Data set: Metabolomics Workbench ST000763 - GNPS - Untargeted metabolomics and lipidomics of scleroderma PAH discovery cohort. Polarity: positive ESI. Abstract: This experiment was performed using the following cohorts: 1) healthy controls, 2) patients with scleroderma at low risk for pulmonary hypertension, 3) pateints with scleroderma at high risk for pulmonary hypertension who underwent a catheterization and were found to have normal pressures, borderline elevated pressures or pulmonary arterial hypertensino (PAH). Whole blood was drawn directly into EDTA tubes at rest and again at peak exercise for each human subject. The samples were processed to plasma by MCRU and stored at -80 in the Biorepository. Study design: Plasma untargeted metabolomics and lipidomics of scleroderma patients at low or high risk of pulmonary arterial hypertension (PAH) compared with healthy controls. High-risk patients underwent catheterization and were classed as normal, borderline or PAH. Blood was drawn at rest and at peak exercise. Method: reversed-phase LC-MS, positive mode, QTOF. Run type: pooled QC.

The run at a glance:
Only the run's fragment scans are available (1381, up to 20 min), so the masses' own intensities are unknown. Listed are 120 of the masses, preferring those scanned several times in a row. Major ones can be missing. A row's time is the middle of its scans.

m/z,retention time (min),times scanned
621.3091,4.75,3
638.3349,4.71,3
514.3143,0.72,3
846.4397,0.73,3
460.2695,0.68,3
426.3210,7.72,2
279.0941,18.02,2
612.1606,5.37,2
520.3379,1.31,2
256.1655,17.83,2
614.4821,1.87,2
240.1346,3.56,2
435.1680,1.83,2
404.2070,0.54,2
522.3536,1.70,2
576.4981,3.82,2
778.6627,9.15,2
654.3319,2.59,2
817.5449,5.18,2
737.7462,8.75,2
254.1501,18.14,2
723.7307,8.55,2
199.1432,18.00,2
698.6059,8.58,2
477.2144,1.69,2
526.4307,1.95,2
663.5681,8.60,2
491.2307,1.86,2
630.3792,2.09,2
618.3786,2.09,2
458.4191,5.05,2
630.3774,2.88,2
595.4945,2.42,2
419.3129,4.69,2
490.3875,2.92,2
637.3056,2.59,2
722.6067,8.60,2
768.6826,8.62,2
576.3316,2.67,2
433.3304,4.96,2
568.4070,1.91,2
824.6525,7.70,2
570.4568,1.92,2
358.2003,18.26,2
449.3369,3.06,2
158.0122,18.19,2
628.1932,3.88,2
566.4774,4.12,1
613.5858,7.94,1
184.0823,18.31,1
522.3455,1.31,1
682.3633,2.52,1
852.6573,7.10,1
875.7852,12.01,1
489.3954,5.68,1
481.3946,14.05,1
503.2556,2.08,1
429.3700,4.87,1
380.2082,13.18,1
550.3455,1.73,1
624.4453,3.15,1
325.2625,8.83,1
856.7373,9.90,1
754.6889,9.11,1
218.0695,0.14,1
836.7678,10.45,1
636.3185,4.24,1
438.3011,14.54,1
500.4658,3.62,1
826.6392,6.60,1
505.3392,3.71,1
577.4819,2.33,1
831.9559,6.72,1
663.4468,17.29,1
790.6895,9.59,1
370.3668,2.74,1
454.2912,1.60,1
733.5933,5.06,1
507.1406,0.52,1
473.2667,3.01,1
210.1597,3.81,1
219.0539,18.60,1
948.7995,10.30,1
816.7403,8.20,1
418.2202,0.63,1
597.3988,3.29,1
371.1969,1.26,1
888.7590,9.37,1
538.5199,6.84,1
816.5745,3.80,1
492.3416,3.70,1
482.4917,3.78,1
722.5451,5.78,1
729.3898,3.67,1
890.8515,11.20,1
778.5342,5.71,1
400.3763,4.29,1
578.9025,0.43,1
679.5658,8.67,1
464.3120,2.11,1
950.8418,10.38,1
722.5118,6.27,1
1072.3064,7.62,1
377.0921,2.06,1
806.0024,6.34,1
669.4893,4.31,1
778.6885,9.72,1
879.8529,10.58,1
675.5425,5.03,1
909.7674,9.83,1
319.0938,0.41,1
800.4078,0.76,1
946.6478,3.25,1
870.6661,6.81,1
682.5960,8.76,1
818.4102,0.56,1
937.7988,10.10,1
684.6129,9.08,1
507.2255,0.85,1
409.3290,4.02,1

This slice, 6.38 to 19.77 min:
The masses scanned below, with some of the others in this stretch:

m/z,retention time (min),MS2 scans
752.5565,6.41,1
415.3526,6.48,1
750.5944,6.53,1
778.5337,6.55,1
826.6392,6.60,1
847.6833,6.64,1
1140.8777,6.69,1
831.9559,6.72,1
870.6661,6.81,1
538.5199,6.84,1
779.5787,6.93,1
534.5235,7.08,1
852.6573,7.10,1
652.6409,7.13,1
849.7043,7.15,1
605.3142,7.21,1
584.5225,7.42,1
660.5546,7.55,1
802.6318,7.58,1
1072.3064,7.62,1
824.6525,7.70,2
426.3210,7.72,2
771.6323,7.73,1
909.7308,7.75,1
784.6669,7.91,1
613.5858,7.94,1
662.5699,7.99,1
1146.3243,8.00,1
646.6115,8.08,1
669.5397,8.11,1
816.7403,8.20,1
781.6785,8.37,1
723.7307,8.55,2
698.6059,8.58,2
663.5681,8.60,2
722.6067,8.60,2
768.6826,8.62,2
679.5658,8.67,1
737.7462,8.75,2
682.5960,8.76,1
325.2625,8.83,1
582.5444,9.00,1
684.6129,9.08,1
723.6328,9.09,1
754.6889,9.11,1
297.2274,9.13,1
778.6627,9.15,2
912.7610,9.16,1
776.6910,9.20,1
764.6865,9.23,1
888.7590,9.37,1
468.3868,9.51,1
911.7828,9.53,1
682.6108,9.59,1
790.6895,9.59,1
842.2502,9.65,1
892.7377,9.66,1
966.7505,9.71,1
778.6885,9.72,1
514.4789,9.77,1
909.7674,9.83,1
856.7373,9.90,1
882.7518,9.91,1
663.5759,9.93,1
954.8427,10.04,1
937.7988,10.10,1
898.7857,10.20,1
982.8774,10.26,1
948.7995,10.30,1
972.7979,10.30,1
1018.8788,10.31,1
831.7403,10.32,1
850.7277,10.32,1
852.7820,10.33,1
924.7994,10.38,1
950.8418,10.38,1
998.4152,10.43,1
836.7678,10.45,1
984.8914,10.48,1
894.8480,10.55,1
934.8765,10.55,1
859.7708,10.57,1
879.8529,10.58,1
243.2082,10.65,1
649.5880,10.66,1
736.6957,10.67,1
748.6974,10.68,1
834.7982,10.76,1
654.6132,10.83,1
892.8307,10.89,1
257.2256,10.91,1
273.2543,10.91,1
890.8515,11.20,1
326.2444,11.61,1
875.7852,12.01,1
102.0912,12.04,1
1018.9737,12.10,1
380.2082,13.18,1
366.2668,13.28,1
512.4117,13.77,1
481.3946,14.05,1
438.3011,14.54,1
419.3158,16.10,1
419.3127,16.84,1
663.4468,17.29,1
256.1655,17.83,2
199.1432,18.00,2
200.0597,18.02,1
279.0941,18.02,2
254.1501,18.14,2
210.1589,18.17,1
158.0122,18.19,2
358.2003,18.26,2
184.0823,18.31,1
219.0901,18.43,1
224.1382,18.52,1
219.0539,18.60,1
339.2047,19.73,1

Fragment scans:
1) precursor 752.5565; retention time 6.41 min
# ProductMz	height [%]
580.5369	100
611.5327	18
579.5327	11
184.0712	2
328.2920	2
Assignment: Candidate ion formulas, none certain: C45H74N3O6+, score 0.23. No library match.

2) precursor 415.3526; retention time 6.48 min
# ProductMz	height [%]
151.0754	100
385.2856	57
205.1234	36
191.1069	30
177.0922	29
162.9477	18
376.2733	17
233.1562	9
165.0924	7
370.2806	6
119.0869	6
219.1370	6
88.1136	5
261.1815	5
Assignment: Small ions: 165.0924 C10H13O2+, 119.0869 C9H11+. No confident formula. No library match.

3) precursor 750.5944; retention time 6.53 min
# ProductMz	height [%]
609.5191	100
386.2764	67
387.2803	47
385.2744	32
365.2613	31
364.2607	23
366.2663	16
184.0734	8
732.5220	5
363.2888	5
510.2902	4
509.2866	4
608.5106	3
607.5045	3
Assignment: Candidate ion formulas, none certain: C41H85NO8P+, score 0.35. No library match.

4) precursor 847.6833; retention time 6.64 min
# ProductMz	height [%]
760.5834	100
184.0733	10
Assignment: A weak lead: PC 39:1, C47H92NO8P, [M+NH4]+. A better scan would help confirm this.
Peak formulas, by exact mass:
184.0733 C5H15NO4P+
760.5834 C42H83NO8P+ loss of C5H13N

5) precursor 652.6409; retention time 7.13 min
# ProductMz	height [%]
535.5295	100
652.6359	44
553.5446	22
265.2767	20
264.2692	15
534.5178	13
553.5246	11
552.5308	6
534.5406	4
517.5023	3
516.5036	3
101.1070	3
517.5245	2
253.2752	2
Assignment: Probably Cer 41:2;O2, C41H79NO3, as [M+NH4]+. What was isolated is the M+1 isotope of that ion.

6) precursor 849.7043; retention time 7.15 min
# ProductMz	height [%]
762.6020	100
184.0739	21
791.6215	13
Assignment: The ion is C47H98N2O8P+.
Peak formulas, by exact mass:
184.0739 C5H15NO4P+
762.6020 C42H85NO8P+ loss of C5H13N

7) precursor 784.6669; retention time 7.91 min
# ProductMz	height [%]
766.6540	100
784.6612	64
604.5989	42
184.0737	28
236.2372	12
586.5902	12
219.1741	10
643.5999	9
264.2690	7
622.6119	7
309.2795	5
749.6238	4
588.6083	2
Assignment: Likely formula C46H89NO8 ([M+H]+, ion C46H90NO8+). Likely class: Sphingolipids.
Peak formulas, by exact mass:
219.1741 C15H23O+
236.2372 C16H30N+
264.2690 C18H34N+
309.2795 C20H37O2+
586.5902 C40H76NO+
604.5989 C40H78NO2+
622.6119 C40H80NO3+
643.5999 C43H79O3+
766.6540 C46H88NO7+ loss of H2O
784.6612 C46H90NO8+ precursor

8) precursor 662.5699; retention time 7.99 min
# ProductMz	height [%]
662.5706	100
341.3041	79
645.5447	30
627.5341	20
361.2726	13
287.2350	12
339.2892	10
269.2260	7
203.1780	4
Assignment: Fragments are those of a diacylglycerol. Mass fits DG 18:0_20:4, C41H72O5, as [M+NH4]+.
Peak formulas, by exact mass:
269.2260 C20H29+
339.2892 C21H39O3+
341.3041 C21H41O3+
361.2726 C23H37O3+
627.5341 C41H71O4+ loss of H2O + NH3
645.5447 C41H73O5+ loss of NH3
662.5706 C41H76NO5+ precursor

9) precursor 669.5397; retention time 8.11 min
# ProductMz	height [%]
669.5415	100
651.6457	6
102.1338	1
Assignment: The ion is C41H74NaO5+. This ion alone may not settle the call.

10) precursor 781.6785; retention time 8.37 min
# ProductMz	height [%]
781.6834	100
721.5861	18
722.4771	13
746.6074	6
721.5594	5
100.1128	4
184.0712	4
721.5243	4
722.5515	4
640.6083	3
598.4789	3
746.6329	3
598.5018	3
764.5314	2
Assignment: Small ions: 100.1128 C6H14N+. No confident formula. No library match.

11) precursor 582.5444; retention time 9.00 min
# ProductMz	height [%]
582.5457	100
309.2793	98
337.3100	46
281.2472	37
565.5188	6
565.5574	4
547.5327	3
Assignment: Likely formula C36H68O4 ([M+NH4]+, ion C36H72NO4+).
Peak formulas, by exact mass:
281.2472 C18H33O2+
309.2793 C20H37O2+
337.3100 C22H41O2+
565.5188 C36H69O4+ loss of NH3
582.5457 C36H72NO4+ precursor

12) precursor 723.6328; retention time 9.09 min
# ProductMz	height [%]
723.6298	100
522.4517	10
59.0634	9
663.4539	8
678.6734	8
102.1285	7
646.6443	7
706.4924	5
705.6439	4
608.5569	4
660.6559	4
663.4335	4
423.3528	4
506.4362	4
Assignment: Small ions: 102.1285 C6H16N+. No confident formula. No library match.

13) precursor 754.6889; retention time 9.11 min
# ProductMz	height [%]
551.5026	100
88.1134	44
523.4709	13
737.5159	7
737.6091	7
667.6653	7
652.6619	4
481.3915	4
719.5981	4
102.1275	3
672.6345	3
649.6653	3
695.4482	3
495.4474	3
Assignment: The ion is C46H92NO6+. Likely class: Glycerolipids.
Peak formulas, by exact mass:
523.4709 C33H63O4+
551.5026 C35H67O4+

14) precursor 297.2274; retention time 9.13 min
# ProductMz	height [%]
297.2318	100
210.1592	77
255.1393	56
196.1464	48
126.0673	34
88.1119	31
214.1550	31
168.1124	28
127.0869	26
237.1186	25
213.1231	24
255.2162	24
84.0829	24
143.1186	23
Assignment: Losses from the precursor: C2H2O to 255.2162. Small ions: 143.1186 C7H15N2O+, 88.1119 C5H14N+. No confident formula. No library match.

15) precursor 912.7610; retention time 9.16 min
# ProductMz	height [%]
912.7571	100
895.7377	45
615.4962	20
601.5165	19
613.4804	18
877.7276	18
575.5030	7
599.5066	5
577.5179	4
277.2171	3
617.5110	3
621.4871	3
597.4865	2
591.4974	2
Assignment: Level 3: C57H98O7 | [M+NH4]+ | TG 54:6;O or isomer. (triacylglycerol).
Peak formulas, by exact mass:
277.2171 C18H29O2+
599.5066 C39H67O4+
601.5165 C39H69O4+
613.4804 C39H65O5+
615.4962 C39H67O5+
895.7377 C57H99O7+ loss of NH3
912.7571 C57H102NO7+ precursor

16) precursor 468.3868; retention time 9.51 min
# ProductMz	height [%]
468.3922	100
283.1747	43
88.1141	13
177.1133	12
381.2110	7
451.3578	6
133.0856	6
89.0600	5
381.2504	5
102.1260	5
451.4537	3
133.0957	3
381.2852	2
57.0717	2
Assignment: Best ion formula, uncertain: C24H54NO7+. The call may need more than this one scan.
Peak formulas, by exact mass:
283.1747 C12H27O7+
381.2852 C19H41O7+ loss of C5H13N
468.3922 C24H54NO7+ precursor

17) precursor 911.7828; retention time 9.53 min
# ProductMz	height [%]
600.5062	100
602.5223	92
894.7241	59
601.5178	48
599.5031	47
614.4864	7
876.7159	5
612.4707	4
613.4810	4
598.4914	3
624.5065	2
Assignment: Best ion formula, uncertain: C58H104NO6+. What was isolated is the M+1 isotope of that ion.

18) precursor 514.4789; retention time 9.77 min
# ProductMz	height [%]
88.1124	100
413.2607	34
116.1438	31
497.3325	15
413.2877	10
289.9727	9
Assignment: Small ions: 116.1438 C7H18N+, 88.1124 C5H14N+. No confident formula. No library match.

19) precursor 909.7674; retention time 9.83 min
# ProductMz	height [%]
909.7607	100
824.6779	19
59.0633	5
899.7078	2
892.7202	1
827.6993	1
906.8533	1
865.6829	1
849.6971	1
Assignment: Best ion formula, uncertain: C57H101N2O6+. This ion alone may not settle the call.
Peak formulas, by exact mass:
824.6779 C52H90NO6+ loss of C5H11N
909.7607 C57H101N2O6+ precursor

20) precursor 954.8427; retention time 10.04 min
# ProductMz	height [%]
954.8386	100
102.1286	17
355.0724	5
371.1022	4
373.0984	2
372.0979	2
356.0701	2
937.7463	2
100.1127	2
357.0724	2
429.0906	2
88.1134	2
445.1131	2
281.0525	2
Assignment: Small ions: 102.1286 C6H16N+, 100.1127 C6H14N+. No confident formula. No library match.

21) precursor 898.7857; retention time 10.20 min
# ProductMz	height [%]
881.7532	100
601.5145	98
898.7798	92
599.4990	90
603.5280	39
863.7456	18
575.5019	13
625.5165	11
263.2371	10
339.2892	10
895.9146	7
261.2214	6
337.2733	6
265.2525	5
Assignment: The ion is C57H104NO6+.

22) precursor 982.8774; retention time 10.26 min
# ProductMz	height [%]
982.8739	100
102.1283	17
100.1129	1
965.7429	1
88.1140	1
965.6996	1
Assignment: Best ion formula, uncertain: C63H116NO6+.

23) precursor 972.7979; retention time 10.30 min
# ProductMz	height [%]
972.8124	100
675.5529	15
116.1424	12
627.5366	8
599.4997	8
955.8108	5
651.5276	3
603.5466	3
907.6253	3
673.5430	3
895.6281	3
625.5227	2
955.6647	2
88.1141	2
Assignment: Best ion formula, uncertain: C63H106NO6+. Likely class: Glycerolipids.
Peak formulas, by exact mass:
599.4997 C39H67O4+
603.5466 C43H71O+
627.5366 C41H71O4+
651.5276 C42H69NO4+•
673.5430 C42H73O6+
675.5529 C42H75O6+
972.8124 C63H106NO6+ precursor

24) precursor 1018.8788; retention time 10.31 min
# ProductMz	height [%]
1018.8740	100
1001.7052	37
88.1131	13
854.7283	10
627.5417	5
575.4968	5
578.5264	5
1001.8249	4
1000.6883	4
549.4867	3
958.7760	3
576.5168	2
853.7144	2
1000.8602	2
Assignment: Best ion formula, uncertain: C66H116NO6+. A better scan would help confirm this.

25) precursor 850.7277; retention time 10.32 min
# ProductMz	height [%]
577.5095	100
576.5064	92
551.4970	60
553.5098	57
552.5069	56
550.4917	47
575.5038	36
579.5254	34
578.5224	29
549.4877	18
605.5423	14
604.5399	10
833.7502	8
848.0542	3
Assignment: Best ion formula, uncertain: C55H96NO5+.

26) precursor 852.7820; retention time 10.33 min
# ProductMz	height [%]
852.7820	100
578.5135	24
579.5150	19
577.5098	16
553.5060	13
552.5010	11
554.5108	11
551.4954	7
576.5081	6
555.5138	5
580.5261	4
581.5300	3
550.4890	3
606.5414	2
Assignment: No confident formula. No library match. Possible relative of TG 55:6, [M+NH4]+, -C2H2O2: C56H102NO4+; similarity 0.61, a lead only.

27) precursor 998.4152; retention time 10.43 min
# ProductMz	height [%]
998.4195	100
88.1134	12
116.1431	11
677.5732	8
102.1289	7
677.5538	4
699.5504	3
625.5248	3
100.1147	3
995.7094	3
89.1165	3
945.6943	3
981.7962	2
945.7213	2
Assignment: Small ions: 116.1431 C7H18N+, 102.1289 C6H16N+, 88.1134 C5H14N+. No confident formula. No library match.

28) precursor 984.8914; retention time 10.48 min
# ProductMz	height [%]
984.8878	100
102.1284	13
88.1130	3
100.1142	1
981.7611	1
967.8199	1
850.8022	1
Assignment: Small ions: 102.1284 C6H16N+, 88.1130 C5H14N+. No confident formula. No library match.

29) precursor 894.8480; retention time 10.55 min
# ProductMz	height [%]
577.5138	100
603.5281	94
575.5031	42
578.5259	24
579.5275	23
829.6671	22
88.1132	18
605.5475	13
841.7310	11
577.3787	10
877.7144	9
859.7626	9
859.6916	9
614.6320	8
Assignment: The ion is C56H112NO6+.

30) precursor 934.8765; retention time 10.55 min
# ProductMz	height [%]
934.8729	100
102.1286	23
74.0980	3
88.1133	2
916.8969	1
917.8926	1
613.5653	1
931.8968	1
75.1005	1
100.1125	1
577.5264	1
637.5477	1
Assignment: Best ion formula, uncertain: C59H114NO6+. What was isolated is the M+2 isotope of that ion.

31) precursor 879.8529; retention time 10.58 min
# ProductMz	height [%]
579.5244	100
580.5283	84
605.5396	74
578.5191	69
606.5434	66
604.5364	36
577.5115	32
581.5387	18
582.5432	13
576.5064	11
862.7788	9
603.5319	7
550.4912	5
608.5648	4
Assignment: Best ion formula, uncertain: C56H112NO5+. What was isolated is the M+1 isotope of that ion.

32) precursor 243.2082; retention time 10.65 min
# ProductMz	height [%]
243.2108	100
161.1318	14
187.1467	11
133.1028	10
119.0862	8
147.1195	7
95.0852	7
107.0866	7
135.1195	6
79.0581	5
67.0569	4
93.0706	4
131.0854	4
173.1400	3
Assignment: Best ion formula, uncertain: C18H27+. A better scan would help confirm this.

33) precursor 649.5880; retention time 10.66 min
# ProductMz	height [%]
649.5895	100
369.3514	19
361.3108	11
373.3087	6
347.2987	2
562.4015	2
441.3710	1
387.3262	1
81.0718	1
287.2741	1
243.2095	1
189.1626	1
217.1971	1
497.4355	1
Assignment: A weak lead: CE 18:2, C45H76O2, [M+H]+.
Peak formulas, by exact mass:
189.1626 C14H21+
243.2095 C18H27+
287.2741 C21H35+
361.3108 C24H41O2+
369.3514 C27H45+
373.3087 C25H41O2+
387.3262 C26H43O2+
441.3710 C30H49O2+
497.4355 C34H57O2+
649.5895 C45H77O2+ precursor

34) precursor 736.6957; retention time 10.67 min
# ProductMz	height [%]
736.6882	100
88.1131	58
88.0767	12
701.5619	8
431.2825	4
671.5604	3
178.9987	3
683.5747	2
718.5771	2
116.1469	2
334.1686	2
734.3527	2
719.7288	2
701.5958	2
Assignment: Small ions: 88.1131 C5H14N+, 88.0767 C4H10NO+. Candidate ion formulas, none certain: C50H90NO2+, score 0.35. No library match.

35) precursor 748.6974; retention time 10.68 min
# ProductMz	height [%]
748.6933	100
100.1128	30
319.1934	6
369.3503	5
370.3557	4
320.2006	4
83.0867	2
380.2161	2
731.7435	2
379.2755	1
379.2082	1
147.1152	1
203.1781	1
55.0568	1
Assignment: Best ion formula, uncertain: C51H90NO2+.
Peak formulas, by exact mass:
83.0867 C6H11+
369.3503 C27H45+
748.6933 C51H90NO2+ precursor

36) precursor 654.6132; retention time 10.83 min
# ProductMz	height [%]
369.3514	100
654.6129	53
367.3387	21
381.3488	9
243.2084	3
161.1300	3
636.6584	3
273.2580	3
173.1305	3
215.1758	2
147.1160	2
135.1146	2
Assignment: Candidate ion formulas, none certain: C44H80NO2+, score 0.40. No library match.

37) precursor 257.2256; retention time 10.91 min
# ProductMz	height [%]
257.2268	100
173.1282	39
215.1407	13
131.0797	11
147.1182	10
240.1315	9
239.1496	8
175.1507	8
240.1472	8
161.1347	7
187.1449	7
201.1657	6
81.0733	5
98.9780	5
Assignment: The ion is C19H29+. A better scan would help confirm this.

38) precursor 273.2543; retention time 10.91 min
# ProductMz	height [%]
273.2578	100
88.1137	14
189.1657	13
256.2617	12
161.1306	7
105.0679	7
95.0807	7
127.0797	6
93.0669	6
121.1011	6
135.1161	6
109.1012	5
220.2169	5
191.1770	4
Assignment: Small ions: 109.1012 C8H13+. No confident formula. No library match.

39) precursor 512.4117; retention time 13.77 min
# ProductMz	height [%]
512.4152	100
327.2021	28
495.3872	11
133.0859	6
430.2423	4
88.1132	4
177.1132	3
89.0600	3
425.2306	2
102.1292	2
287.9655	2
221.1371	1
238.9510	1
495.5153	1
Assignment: Losses from the precursor: NH3 to 495.3872. Small ions: 89.0600 C4H9O2+, 88.1132 C5H14N+. No confident formula. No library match.

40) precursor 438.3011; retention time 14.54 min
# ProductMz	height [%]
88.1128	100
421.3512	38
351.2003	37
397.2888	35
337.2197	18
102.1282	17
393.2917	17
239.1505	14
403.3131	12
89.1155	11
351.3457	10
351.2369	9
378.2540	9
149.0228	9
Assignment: Small ions: 102.1282 C6H16N+, 88.1128 C5H14N+. No confident formula. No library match.

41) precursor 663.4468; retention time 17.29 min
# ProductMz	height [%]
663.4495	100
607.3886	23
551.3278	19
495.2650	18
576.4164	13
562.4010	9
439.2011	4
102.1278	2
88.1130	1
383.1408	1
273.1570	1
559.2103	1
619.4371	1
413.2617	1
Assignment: Losses from the precursor: C4H8 to 607.3886. Small ions: 102.1278 C6H16N+, 88.1130 C5H14N+. No confident formula. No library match.

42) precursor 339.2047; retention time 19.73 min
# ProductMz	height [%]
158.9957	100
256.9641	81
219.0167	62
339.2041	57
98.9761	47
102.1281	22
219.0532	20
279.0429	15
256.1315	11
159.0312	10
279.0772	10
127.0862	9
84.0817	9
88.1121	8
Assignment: Small ions: 102.1281 C6H16N+, 88.1121 C5H14N+, 84.0817 C5H10N+. No confident formula. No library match.

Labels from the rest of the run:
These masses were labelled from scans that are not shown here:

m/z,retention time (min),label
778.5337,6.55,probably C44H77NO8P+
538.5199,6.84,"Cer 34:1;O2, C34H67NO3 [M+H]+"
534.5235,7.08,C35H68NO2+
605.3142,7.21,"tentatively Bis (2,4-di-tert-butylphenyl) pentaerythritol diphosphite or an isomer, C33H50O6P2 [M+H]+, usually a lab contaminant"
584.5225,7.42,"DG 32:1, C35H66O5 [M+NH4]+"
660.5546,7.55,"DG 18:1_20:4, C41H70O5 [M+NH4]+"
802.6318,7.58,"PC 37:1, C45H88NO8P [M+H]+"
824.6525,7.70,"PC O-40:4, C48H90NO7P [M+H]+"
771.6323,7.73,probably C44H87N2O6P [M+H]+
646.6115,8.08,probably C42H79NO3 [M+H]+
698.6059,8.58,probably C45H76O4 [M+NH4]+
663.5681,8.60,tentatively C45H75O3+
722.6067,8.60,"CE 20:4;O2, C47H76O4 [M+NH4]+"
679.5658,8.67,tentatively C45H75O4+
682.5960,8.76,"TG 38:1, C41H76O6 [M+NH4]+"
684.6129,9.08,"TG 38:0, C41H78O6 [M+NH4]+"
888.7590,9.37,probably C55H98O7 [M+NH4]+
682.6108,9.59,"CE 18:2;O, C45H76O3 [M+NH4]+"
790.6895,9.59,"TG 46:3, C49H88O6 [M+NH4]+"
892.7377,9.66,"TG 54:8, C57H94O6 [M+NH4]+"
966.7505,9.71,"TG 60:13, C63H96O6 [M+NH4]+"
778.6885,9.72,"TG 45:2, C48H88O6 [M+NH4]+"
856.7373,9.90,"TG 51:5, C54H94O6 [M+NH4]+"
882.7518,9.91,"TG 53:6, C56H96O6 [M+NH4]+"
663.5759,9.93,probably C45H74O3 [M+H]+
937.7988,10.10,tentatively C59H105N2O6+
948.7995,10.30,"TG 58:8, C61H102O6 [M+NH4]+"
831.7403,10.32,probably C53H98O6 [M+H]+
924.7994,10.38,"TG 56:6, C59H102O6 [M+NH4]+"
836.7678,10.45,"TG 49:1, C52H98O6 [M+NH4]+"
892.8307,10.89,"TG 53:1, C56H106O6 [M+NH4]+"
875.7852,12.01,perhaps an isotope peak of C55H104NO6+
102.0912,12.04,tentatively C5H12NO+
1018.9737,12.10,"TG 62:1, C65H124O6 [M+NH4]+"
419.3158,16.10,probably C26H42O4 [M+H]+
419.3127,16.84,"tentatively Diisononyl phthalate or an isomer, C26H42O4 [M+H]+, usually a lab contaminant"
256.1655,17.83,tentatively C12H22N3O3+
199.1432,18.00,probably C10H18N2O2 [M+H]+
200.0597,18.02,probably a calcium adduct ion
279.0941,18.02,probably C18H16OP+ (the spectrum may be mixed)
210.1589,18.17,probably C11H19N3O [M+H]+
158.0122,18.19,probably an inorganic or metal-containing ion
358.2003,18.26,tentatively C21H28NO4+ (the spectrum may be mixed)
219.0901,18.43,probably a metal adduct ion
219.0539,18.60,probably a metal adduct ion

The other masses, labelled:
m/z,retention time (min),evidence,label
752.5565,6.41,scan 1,unknown
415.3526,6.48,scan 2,unknown
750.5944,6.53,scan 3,unknown
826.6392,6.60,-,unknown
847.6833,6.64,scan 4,"tentatively PC 39:1, C47H92NO8P [M+NH4]+"
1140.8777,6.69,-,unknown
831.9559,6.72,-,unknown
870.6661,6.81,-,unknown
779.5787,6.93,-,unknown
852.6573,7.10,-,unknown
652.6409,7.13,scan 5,perhaps an isotope peak of C41H83N2O3+
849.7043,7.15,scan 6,C47H98N2O8P+
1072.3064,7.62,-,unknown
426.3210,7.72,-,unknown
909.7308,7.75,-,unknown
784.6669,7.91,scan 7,probably C46H89NO8 [M+H]+
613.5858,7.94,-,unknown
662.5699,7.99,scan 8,"DG 18:0_20:4, C41H72O5 [M+NH4]+"
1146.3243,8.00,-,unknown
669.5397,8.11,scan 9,probably C41H74NaO5+
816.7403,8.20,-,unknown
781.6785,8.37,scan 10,unknown
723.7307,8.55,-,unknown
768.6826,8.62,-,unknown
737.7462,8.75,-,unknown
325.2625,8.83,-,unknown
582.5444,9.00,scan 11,probably C36H68O4 [M+NH4]+
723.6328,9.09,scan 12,unknown
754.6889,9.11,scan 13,C46H92NO6+
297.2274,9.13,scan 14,unknown
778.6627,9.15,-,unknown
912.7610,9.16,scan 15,"tentatively TG 54:6;O or an isomer, C57H98O7 [M+NH4]+"
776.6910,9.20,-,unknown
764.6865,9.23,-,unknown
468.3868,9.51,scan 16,tentatively C24H54NO7+
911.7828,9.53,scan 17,perhaps an isotope peak of C58H104NO6+
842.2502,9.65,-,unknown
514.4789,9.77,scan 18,unknown
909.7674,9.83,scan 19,tentatively C57H101N2O6+
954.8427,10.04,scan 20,unknown
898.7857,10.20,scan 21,probably C57H104NO6+
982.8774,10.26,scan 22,tentatively C63H116NO6+
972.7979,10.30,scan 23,tentatively C63H106NO6+
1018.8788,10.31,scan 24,tentatively C66H116NO6+
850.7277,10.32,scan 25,tentatively C55H96NO5+
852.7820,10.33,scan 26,unknown
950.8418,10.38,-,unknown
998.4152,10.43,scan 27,unknown
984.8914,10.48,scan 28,unknown
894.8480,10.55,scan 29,probably C56H112NO6+
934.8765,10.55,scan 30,perhaps an isotope peak of C59H114NO6+
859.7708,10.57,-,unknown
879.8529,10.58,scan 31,perhaps an isotope peak of C56H112NO5+
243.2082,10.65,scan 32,tentatively C18H27+
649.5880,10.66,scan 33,"tentatively CE 18:2, C45H76O2 [M+H]+"
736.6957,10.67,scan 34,unknown
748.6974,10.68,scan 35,tentatively C51H90NO2+
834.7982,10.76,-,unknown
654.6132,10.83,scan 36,unknown
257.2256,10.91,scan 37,probably C19H29+
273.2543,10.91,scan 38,unknown
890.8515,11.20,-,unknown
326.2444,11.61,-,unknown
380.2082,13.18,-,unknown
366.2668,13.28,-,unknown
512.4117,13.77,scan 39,unknown
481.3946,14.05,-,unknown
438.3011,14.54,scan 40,unknown
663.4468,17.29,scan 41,unknown
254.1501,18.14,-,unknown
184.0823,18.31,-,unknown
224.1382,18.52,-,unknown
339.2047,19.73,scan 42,unknown